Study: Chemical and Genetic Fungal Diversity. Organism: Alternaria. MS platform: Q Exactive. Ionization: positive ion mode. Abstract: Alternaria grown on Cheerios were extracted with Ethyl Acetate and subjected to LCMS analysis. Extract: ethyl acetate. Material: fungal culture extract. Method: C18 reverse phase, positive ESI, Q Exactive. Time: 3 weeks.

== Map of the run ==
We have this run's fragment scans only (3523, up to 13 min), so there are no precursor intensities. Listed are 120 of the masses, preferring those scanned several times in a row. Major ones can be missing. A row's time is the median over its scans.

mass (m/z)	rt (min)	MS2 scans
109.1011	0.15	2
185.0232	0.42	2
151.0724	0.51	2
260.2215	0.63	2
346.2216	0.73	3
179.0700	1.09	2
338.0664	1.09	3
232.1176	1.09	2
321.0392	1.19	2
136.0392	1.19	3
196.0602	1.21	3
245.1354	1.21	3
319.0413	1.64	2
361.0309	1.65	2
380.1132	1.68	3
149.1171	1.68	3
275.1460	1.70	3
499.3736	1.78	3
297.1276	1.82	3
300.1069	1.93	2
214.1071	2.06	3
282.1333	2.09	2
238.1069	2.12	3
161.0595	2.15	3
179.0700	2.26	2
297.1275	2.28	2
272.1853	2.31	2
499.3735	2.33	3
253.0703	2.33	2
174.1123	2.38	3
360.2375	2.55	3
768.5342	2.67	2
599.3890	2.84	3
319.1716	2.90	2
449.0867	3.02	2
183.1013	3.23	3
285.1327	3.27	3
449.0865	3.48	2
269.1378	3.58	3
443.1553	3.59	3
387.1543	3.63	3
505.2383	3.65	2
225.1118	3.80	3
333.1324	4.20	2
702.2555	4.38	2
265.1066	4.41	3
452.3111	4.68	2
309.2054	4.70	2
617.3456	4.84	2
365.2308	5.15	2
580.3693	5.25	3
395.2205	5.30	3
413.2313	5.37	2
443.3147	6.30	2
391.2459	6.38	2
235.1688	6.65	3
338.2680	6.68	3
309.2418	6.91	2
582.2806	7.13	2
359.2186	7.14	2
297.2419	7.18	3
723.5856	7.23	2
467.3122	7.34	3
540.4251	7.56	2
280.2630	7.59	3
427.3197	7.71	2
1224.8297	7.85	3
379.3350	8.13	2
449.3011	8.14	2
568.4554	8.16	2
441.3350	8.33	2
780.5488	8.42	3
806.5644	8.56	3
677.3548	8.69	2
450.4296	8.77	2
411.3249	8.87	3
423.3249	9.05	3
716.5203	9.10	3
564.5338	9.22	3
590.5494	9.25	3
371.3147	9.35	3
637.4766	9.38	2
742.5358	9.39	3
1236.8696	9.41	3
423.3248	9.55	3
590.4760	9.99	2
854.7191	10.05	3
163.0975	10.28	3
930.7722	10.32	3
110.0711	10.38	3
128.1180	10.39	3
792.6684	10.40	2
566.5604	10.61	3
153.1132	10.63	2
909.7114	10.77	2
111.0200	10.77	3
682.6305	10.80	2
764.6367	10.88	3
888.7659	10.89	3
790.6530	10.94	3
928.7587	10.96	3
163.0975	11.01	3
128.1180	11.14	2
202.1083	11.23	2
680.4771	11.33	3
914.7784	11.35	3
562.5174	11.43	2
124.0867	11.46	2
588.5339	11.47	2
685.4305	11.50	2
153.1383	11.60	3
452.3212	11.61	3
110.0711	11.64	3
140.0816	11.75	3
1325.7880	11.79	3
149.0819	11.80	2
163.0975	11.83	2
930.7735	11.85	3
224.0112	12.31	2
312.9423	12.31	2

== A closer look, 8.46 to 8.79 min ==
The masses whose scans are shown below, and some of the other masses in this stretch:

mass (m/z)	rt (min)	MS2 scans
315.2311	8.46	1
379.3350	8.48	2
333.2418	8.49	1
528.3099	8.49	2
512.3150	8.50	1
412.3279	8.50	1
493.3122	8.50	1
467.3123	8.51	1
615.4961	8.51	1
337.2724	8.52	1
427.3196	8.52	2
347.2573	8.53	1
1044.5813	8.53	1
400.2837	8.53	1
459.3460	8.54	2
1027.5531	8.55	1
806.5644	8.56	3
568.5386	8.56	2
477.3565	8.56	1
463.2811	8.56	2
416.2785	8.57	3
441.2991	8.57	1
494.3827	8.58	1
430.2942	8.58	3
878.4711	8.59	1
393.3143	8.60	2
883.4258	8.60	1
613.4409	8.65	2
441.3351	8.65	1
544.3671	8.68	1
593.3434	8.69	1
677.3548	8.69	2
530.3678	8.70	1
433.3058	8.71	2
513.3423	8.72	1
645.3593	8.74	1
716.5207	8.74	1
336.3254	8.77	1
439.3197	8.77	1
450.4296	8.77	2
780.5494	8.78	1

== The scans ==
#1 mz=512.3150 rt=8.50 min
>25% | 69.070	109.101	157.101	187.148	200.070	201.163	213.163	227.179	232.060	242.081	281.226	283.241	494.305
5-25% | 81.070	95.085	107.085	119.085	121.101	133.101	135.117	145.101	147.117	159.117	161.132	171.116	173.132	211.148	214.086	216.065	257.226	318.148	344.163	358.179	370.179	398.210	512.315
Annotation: Ion formula probably C34H42NO3+.
Assigned peaks: 512.315 C34H42NO3+ precursor; 494.305 C34H40NO2+ (H2O lost); 398.210 C27H28NO2+ (C7H14O lost); 370.179 C25H24NO2+ (C9H18O lost); 358.179 C24H24NO2+ (C10H18O lost); 344.163 C23H22NO2+ (C11H20O lost); 318.148 C21H20NO2+ (C13H22O lost); 283.241 C21H31+; 281.226 C21H29+; 257.226 C19H29+; 242.081 C14H12NO3+; 227.179 C17H23+; 216.065 C12H10NO3+; 214.086 C13H12NO2+; 213.163 C16H21+; 211.148 C16H19+; 201.163 C15H21+; 200.070 C12H10NO2+; 187.148 C14H19+; 173.132 C13H17+; 171.116 C13H15+; 161.132 C12H17+; 159.117 C12H15+; 157.101 C12H13+; 147.117 C11H15+; 145.101 C11H13+; 135.117 C10H15+; 133.101 C10H13+; 121.101 C9H13+; 119.085 C9H11+; 109.101 C8H13+; 107.085 C8H11+; 95.085 C7H11+; 81.070 C6H9+; 69.070 C5H9+

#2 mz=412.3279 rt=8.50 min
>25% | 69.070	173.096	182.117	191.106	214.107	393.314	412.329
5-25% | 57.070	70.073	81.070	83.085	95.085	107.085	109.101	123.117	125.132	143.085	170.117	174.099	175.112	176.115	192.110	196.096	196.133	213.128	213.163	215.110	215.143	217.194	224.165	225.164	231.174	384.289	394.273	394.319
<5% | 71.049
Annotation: Ion formula probably C28H43O2+. What was isolated is the M+1 isotope of that ion.

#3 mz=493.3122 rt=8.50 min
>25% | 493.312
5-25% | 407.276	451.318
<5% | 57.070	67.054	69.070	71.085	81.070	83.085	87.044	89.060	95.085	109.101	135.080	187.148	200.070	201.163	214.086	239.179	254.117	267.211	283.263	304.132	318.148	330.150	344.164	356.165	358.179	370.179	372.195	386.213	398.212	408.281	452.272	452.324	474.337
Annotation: Ion formula probably C26H46NaO7+.

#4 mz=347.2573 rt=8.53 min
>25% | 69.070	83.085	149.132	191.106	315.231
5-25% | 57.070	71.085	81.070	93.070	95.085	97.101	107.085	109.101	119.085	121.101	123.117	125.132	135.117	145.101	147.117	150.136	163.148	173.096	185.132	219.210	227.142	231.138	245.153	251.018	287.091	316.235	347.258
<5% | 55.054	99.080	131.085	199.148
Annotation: C22H35O3+; most likely C22H34O3 as [M+H]+. No structure assigned.
Assigned peaks: 347.258 C22H35O3+ precursor; 315.231 C21H31O2+ (CH4O lost); 245.153 C16H21O2+ (C6H14O lost); 231.138 C15H19O2+ (C7H16O lost); 219.210 C16H27+ (C6H8O3 lost); 199.148 C15H19+ (C7H16O3 lost); 191.106 C12H15O2+ (C10H20O lost); 185.132 C14H17+ (C8H18O3 lost); 173.096 C12H13O+ (C10H22O2 lost); 163.148 C12H19+ (C10H16O3 lost); 149.132 C11H17+ (C11H18O3 lost); 147.117 C11H15+; 145.101 C11H13+; 135.117 C10H15+; 131.085 C10H11+; 125.132 C9H17+; 123.117 C9H15+; 121.101 C9H13+; 119.085 C9H11+; 109.101 C8H13+; 107.085 C8H11+; 99.080 C6H11O+; 97.101 C7H13+; 95.085 C7H11+; 93.070 C7H9+; 83.085 C6H11+; 81.070 C6H9+; 71.085 C5H11+; 69.070 C5H9+; 57.070 C4H9+; 55.054 C4H7+
Candidates for C22H34O3 [M+H]+, with the chance of each: Volemolide, COC12CCC3(C)C(CCC3C(C)C=CC(C)C(C)C)C1=CC(=O)O2: 0.43; COC(=O)C1=CC(=O)CCC2(C)C1CCC2C(C)C=CC(C)C(C)C: 0.06; Demethylincisterol A5, CC(=CC(C)C1CCC2C3=CC(=O)OC3(O)CCC21C)C(C)C(C)C: 0.04; none of these: 0.47

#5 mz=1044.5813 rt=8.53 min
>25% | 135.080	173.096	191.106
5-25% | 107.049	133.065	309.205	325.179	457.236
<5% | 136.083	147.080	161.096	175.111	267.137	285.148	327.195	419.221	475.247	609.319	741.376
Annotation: C63H82NO12+; most likely C63H78O12 as [M+NH4]+. No structure assigned.
Assigned peaks: 609.319 C39H45O6+; 475.247 C30H35O5+; 457.236 C30H33O4+; 327.195 C21H27O3+; 325.179 C21H25O3+; 309.205 C18H29O4+; 191.106 C12H15O2+; 173.096 C12H13O+; 135.080 C9H11O+; 133.065 C9H9O+; 107.049 C7H7O+

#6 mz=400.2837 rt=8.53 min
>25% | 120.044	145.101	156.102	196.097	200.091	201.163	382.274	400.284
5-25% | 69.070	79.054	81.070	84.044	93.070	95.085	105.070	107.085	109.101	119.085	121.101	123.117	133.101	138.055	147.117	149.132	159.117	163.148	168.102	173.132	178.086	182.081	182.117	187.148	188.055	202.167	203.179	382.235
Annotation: C25H38NO3+; most likely C25H37NO3 as [M+H]+. No structure assigned.
Assigned peaks: 400.284 C25H38NO3+ precursor; 382.274 C25H36NO2+ (H2O lost); 203.179 C15H23+ (C10H15NO3 lost); 201.163 C15H21+ (C10H17NO3 lost); 196.097 C10H14NO3+; 187.148 C14H19+; 182.117 C10H16NO2+; 182.081 C9H12NO3+; 178.086 C10H12NO2+; 173.132 C13H17+; 168.102 C9H14NO2+; 163.148 C12H19+; 159.117 C12H15+; 156.102 C8H14NO2+; 149.132 C11H17+; 147.117 C11H15+; 145.101 C11H13+; 138.055 C7H8NO2+; 133.101 C10H13+; 123.117 C9H15+; 121.101 C9H13+; 120.044 C7H6NO+; 119.085 C9H11+; 109.101 C8H13+; 107.085 C8H11+; 105.070 C8H9+; 95.085 C7H11+; 93.070 C7H9+; 84.044 C4H6NO+; 81.070 C6H9+; 79.054 C6H7+; 69.070 C5H9+

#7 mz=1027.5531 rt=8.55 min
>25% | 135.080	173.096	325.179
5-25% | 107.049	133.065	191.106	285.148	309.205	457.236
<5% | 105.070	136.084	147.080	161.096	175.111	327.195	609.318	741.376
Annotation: Elutes with scan 5, and together they fit one molecule, C63H78O12, as [M+NH4]+ there and [M+H]+ here. The ion is then C63H79O12+.
Assigned peaks: 609.318 C39H45O6+; 457.236 C30H33O4+; 325.179 C21H25O3+; 309.205 C18H29O4+; 285.148 C18H21O3+; 191.106 C12H15O2+; 173.096 C12H13O+; 147.080 C10H11O+; 135.080 C9H11O+; 133.065 C9H9O+; 107.049 C7H7O+; 105.070 C8H9+

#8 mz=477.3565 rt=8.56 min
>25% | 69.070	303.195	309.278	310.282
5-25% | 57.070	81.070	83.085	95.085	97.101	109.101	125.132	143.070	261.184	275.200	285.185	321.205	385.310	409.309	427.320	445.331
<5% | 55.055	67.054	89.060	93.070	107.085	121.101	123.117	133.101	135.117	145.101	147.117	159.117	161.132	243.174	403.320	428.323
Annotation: C29H49O5+; most likely C29H48O5 as [M+H]+. No structure assigned. Class: Steroids and steroid derivatives.
Assigned peaks: 445.331 C28H45O4+ (CH4O lost); 427.320 C28H43O3+; 409.309 C28H41O2+; 403.320 C26H43O3+ (C3H6O2 lost); 385.310 C26H41O2+ (C3H8O3 lost); 321.205 C19H29O4+ (C10H20O lost); 309.278 C20H37O2+ (C9H12O3 lost); 303.195 C19H27O3+ (C10H22O2 lost); 275.200 C18H27O2+; 261.184 C17H25O2+; 159.117 C12H15+; 147.117 C11H15+; 143.070 C7H11O3+; 133.101 C10H13+; 125.132 C9H17+; 123.117 C9H15+; 121.101 C9H13+; 109.101 C8H13+; 107.085 C8H11+; 97.101 C7H13+; 95.085 C7H11+; 83.085 C6H11+; 81.070 C6H9+; 69.070 C5H9+; 57.070 C4H9+; 55.055 C4H7+

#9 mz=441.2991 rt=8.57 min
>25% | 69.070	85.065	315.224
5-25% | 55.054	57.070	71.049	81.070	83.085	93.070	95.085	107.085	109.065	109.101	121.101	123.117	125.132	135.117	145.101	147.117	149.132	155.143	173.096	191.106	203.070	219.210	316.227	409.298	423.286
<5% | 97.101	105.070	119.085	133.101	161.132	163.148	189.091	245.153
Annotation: C28H41O4+; most likely C28H40O4 as [M+H]+. No structure assigned.
Assigned peaks: 219.210 C16H27+; 203.070 C12H11O3+; 191.106 C12H15O2+; 173.096 C12H13O+; 163.148 C12H19+; 155.143 C10H19O+; 149.132 C11H17+; 147.117 C11H15+; 145.101 C11H13+; 135.117 C10H15+; 133.101 C10H13+; 125.132 C9H17+; 123.117 C9H15+; 121.101 C9H13+; 119.085 C9H11+; 109.101 C8H13+; 109.065 C7H9O+; 107.085 C8H11+; 105.070 C8H9+; 95.085 C7H11+; 93.070 C7H9+; 85.065 C5H9O+; 83.085 C6H11+; 81.070 C6H9+; 71.049 C4H7O+; 69.070 C5H9+; 57.070 C4H9+; 55.054 C4H7+

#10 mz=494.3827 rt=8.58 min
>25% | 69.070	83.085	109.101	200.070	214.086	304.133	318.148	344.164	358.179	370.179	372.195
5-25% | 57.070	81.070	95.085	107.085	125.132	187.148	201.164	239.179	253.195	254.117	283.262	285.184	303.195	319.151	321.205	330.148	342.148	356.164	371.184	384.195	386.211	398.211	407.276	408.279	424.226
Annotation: Appears at about the same time as scan 8, and together they fit one molecule, C29H48O5, as [M+H]+ there and [M+NH4]+ here. That would make the ion C29H52NO5+.

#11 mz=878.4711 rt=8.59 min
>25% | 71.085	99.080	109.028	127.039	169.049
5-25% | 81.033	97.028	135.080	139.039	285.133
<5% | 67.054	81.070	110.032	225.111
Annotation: C42H72NO18+; most likely C42H68O18 as [M+NH4]+. No structure assigned.
Assigned peaks: 285.133 C14H21O6+; 169.049 C8H9O4+; 139.039 C7H7O3+; 135.080 C9H11O+; 127.039 C6H7O3+; 109.028 C6H5O2+; 99.080 C6H11O+; 97.028 C5H5O2+; 81.033 C5H5O+; 71.085 C5H11+

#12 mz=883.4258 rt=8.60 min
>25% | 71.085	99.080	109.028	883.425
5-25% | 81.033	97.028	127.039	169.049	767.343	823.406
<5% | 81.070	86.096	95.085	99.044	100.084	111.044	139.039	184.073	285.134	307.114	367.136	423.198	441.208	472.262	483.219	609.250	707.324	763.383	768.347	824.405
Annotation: Appears at about the same time as scan 11, and the two masses fit one molecule, C42H68O18, as [M+NH4]+ there and [M+Na]+ here. So this ion is probably C42H68NaO18+.
Assigned peaks: 883.425 C42H68NaO18+ precursor; 823.406 C40H64NaO16+ (C2H4O2 lost); 767.343 C36H56NaO16+ (C6H12O2 lost); 707.324 C34H52NaO14+ (C8H16O4 lost); 609.250 C28H42NaO13+; 483.219 C22H36NaO10+; 423.198 C20H32NaO8+; 307.114 C14H20NaO6+; 169.049 C8H9O4+; 139.039 C7H7O3+; 127.039 C6H7O3+; 111.044 C6H7O2+; 109.028 C6H5O2+; 99.080 C6H11O+; 97.028 C5H5O2+; 81.033 C5H5O+; 71.085 C5H11+

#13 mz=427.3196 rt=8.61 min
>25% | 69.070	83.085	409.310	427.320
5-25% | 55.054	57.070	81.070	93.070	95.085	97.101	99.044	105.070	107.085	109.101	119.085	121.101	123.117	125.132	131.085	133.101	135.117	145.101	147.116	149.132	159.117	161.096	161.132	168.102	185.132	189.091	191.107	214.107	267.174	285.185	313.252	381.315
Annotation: The ion is C28H43O3+. Class: Steroids and steroid derivatives.
Assigned peaks: 427.320 C28H43O3+ precursor; 409.310 C28H41O2+ (H2O lost); 381.315 C27H41O+ (CH2O2 lost); 313.252 C22H33O+ (C6H10O2 lost); 285.185 C19H25O2+ (C9H18O lost); 267.174 C19H23O+ (C9H20O2 lost); 191.107 C12H15O2+; 189.091 C12H13O2+; 185.132 C14H17+; 161.132 C12H17+; 161.096 C11H13O+; 159.117 C12H15+; 149.132 C11H17+; 147.116 C11H15+; 145.101 C11H13+; 135.117 C10H15+; 133.101 C10H13+; 131.085 C10H11+; 125.132 C9H17+; 123.117 C9H15+; 121.101 C9H13+; 119.085 C9H11+; 109.101 C8H13+; 107.085 C8H11+; 105.070 C8H9+; 99.044 C5H7O2+; 97.101 C7H13+; 95.085 C7H11+; 93.070 C7H9+; 83.085 C6H11+; 81.070 C6H9+; 69.070 C5H9+; 57.070 C4H9+; 55.054 C4H7+

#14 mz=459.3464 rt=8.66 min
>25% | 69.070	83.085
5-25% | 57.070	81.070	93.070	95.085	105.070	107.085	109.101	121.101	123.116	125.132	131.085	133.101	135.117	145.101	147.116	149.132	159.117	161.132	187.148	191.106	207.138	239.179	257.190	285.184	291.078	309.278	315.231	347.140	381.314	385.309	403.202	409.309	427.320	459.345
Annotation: Comes out with scan 8, and the two masses fit one molecule, C29H48O5, as [M+H]+ there and [M+H-H2O]+ here. So this ion is probably C29H47O4+.
Assigned peaks: 459.345 C29H47O4+ precursor; 427.320 C28H43O3+ (CH4O lost); 409.309 C28H41O2+; 385.309 C26H41O2+ (C3H6O2 lost); 381.314 C27H41O+ (C2H6O3 lost); 315.231 C21H31O2+ (C8H16O2 lost); 309.278 C20H37O2+ (C9H10O2 lost); 285.184 C19H25O2+ (C10H22O2 lost); 257.190 C18H25O+; 239.179 C18H23+; 207.138 C13H19O2+; 191.106 C12H15O2+; 187.148 C14H19+; 161.132 C12H17+; 159.117 C12H15+; 149.132 C11H17+; 147.116 C11H15+; 145.101 C11H13+; 135.117 C10H15+; 133.101 C10H13+; 131.085 C10H11+; 125.132 C9H17+; 123.116 C9H15+; 121.101 C9H13+; 109.101 C8H13+; 107.085 C8H11+; 105.070 C8H9+; 95.085 C7H11+; 93.070 C7H9+; 83.085 C6H11+; 81.070 C6H9+; 69.070 C5H9+; 57.070 C4H9+

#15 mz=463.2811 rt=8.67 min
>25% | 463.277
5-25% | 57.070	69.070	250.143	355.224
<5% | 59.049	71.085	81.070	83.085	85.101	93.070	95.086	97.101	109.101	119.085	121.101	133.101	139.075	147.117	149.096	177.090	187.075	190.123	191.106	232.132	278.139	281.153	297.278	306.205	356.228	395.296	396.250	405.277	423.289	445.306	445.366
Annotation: By mass alone: 149.096 C10H13O+, 147.117 C11H15+, 139.075 C8H11O2+, 133.101 C10H13+, 121.101 C9H13+, 109.101 C8H13+, 97.101 C7H13+, 95.086 C7H11+, 85.101 C6H13+, 83.085 C6H11+, 81.070 C6H9+, 71.085 C5H11+, 69.070 C5H9+, 59.049 C3H7O+, 57.070 C4H9+.

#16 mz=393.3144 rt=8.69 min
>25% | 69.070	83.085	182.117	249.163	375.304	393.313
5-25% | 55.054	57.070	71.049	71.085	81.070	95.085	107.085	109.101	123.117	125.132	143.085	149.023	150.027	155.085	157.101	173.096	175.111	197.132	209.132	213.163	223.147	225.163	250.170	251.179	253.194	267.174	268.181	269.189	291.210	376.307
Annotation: The ion is C28H41O+.
Assigned peaks: 393.313 C28H41O+ precursor; 375.304 C28H39+ (H2O lost); 291.210 C22H27+ (C6H14O lost); 269.189 C19H25O+ (C9H16 lost); 268.181 C19H24O+•; 267.174 C19H23O+ (C9H18 lost); 253.194 C19H25+ (C9H16O lost); 251.179 C19H23+ (C9H18O lost); 249.163 C19H21+ (C9H20O lost); 225.163 C17H21+ (C11H20O lost); 223.147 C17H19+ (C11H22O lost); 213.163 C16H21+ (C12H20O lost); 209.132 C16H17+ (C12H24O lost); 197.132 C15H17+ (C13H24O lost); 175.111 C12H15O+; 173.096 C12H13O+; 157.101 C12H13+; 155.085 C12H11+; 143.085 C11H11+; 125.132 C9H17+; 123.117 C9H15+; 109.101 C8H13+; 107.085 C8H11+; 95.085 C7H11+; 83.085 C6H11+; 81.070 C6H9+; 71.085 C5H11+; 71.049 C4H7O+; 69.070 C5H9+; 57.070 C4H9+; 55.054 C4H7+

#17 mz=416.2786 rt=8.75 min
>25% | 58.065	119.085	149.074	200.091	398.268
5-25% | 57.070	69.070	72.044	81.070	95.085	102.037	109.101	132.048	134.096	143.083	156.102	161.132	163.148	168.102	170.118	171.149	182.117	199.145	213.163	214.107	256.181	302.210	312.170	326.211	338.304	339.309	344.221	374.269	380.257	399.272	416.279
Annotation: C25H38NO4+; most likely C25H37NO4 as [M+H]+. No structure assigned.
Assigned peaks: 416.279 C25H38NO4+ precursor; 398.268 C25H36NO3+ (H2O lost); 380.257 C25H34NO2+ (2 H2O lost); 374.269 C23H36NO3+ (C2H2O lost); 344.221 C21H30NO3+ (C4H8O lost); 326.211 C21H28NO2+ (C4H10O2 lost); 302.210 C19H28NO2+ (C6H10O2 lost); 214.107 C10H16NO4+; 213.163 C16H21+; 200.091 C9H14NO4+; 182.117 C10H16NO2+; 170.118 C9H16NO2+; 168.102 C9H14NO2+; 163.148 C12H19+; 161.132 C12H17+; 156.102 C8H14NO2+; 134.096 C9H12N+; 119.085 C9H11+; 109.101 C8H13+; 95.085 C7H11+; 81.070 C6H9+; 72.044 C3H6NO+; 69.070 C5H9+; 58.065 C3H8N+; 57.070 C4H9+
Candidates for C25H37NO4 [M+H]+, with the chance of each: CC1CC(C)C2C(C=CC(C3(C)OC3C)C2C(=O)C2=C(O)C(C(C)C)N(C)C2=O)C1: 0.17; none of these: 0.83

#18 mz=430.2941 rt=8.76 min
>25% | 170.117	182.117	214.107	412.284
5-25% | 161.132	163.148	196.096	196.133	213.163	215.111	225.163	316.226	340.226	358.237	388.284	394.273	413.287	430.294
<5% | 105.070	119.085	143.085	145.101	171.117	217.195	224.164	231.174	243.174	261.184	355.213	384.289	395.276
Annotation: [M+H]+ of C26H39NO4; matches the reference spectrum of CCC(C)c1c(O)c(C(=O)C2C3C(C)CC(C)CC3C=CC2C2(C)OC2C)c(O)n1C.
Assigned peaks: 430.294 C26H40NO4+ precursor; 412.284 C26H38NO3+ (H2O lost); 394.273 C26H36NO2+ (2 H2O lost); 388.284 C24H38NO3+ (C2H2O lost); 384.289 C25H38NO2+ (CH2O2 lost); 358.237 C22H32NO3+ (piece *C1C=CC2CC(C)CC(C)C2C1C(=O)c1c(O)c(C(C)CC)n(C)c1O); 340.226 C22H30NO2+ (C4H10O2 lost); 316.226 C20H30NO2+ (C6H10O2 lost); 261.184 C17H25O2+ (piece *C(=O)C1C2C(C)CC(C)CC2C=CC1C1(C)OC1C); 243.174 C17H23O+ (C9H17NO3 lost); 231.174 C16H23O+ (C10H17NO3 lost); 225.163 C17H21+; 224.164 C13H22NO2+; 217.195 C16H25+; 214.107 C10H16NO4+; 213.163 C16H21+; 196.133 C11H18NO2+; 196.096 C10H14NO3+ (piece *C(=O)c1c(O)c(C(C)CC)n(C)c1O); 182.117 C10H16NO2+; 171.117 C13H15+; 170.117 C9H16NO2+ (piece *c1c(O)c(C(C)CC)n(C)c1O); 163.148 C12H19+; 161.132 C12H17+; 145.101 C11H13+; 143.085 C11H11+; 119.085 C9H11+; 105.070 C8H9+

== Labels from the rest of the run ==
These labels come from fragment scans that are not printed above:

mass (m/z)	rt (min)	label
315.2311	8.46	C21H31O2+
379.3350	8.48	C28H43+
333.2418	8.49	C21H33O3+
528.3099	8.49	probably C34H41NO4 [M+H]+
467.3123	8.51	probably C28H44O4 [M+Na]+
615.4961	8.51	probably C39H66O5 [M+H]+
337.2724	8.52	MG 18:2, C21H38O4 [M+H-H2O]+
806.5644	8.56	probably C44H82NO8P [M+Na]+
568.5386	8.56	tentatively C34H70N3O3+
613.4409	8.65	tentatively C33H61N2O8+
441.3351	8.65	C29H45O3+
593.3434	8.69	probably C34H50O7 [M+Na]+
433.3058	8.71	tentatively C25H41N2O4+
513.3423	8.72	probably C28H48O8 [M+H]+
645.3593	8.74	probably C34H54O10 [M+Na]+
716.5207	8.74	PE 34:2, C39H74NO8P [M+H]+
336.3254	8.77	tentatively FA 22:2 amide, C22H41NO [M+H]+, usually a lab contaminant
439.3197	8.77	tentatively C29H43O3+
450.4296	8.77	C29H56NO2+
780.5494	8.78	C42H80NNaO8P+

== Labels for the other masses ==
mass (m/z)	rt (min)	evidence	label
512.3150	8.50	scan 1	tentatively C34H42NO3+
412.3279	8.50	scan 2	perhaps an isotope peak of C28H43O2+
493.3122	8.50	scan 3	tentatively C26H46NaO7+
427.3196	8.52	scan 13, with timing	probably [M+H-H2O]+ of the molecule that gives 467.3123 (C28H44O4)
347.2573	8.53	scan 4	probably C22H34O3 [M+H]+
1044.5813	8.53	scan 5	probably C63H78O12 [M+NH4]+
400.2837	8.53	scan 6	probably C25H37NO3 [M+H]+
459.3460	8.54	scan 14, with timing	probably [M+H-H2O]+ of the molecule that gives 477.3565 (C29H48O5)
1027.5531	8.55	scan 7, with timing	probably [M+H]+ of the molecule that gives 1044.5813 (C63H78O12)
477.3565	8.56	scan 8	probably C29H48O5 [M+H]+
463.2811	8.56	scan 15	unlabelled
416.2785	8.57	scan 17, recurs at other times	probably C25H37NO4 [M+H]+ (perhaps background, or a peak's tail)
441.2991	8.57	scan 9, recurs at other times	probably C28H40O4 [M+H]+ (perhaps background, or a peak's tail)
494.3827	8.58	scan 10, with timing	probably [M+NH4]+ of the molecule that gives 477.3565 (C29H48O5)
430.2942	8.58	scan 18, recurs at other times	putatively CCC(C)c1c(O)c(C(=O)C2C3C(C)CC(C)CC3C=CC2C2(C)OC2C)c(O)n1C, C26H39NO4 [M+H]+ (perhaps background, or a peak's tail)
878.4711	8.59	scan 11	probably C42H68O18 [M+NH4]+
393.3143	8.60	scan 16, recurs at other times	C28H41O+ (perhaps background, or a peak's tail)
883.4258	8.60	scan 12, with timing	probably [M+Na]+ of the molecule that gives 878.4711 (C42H68O18)
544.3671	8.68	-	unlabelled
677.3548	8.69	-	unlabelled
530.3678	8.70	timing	probably [M+NH4]+ of the molecule that gives 513.3423 (C28H48O8)

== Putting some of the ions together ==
- At 8.51 min, 2 masses probably come from one molecule, C28H44O4: 467.3123 [M+Na]+ and 427.3196 [M+H-H2O]+.
- At 8.53 min, 2 masses probably come from one molecule, C63H78O12: 1044.5813 [M+NH4]+ and 1027.5531 [M+H]+.
- At 8.56 min, 3 masses probably come from one molecule, C29H48O5: 477.3565 [M+H]+, 494.3827 [M+NH4]+ and 459.3460 [M+H-H2O]+.
- At 8.59 min, 2 masses probably come from one molecule, C42H68O18: 878.4711 [M+NH4]+ and 883.4258 [M+Na]+.
- At 8.72 min, 2 masses probably come from one molecule, C28H48O8: 513.3423 [M+H]+ and 530.3678 [M+NH4]+.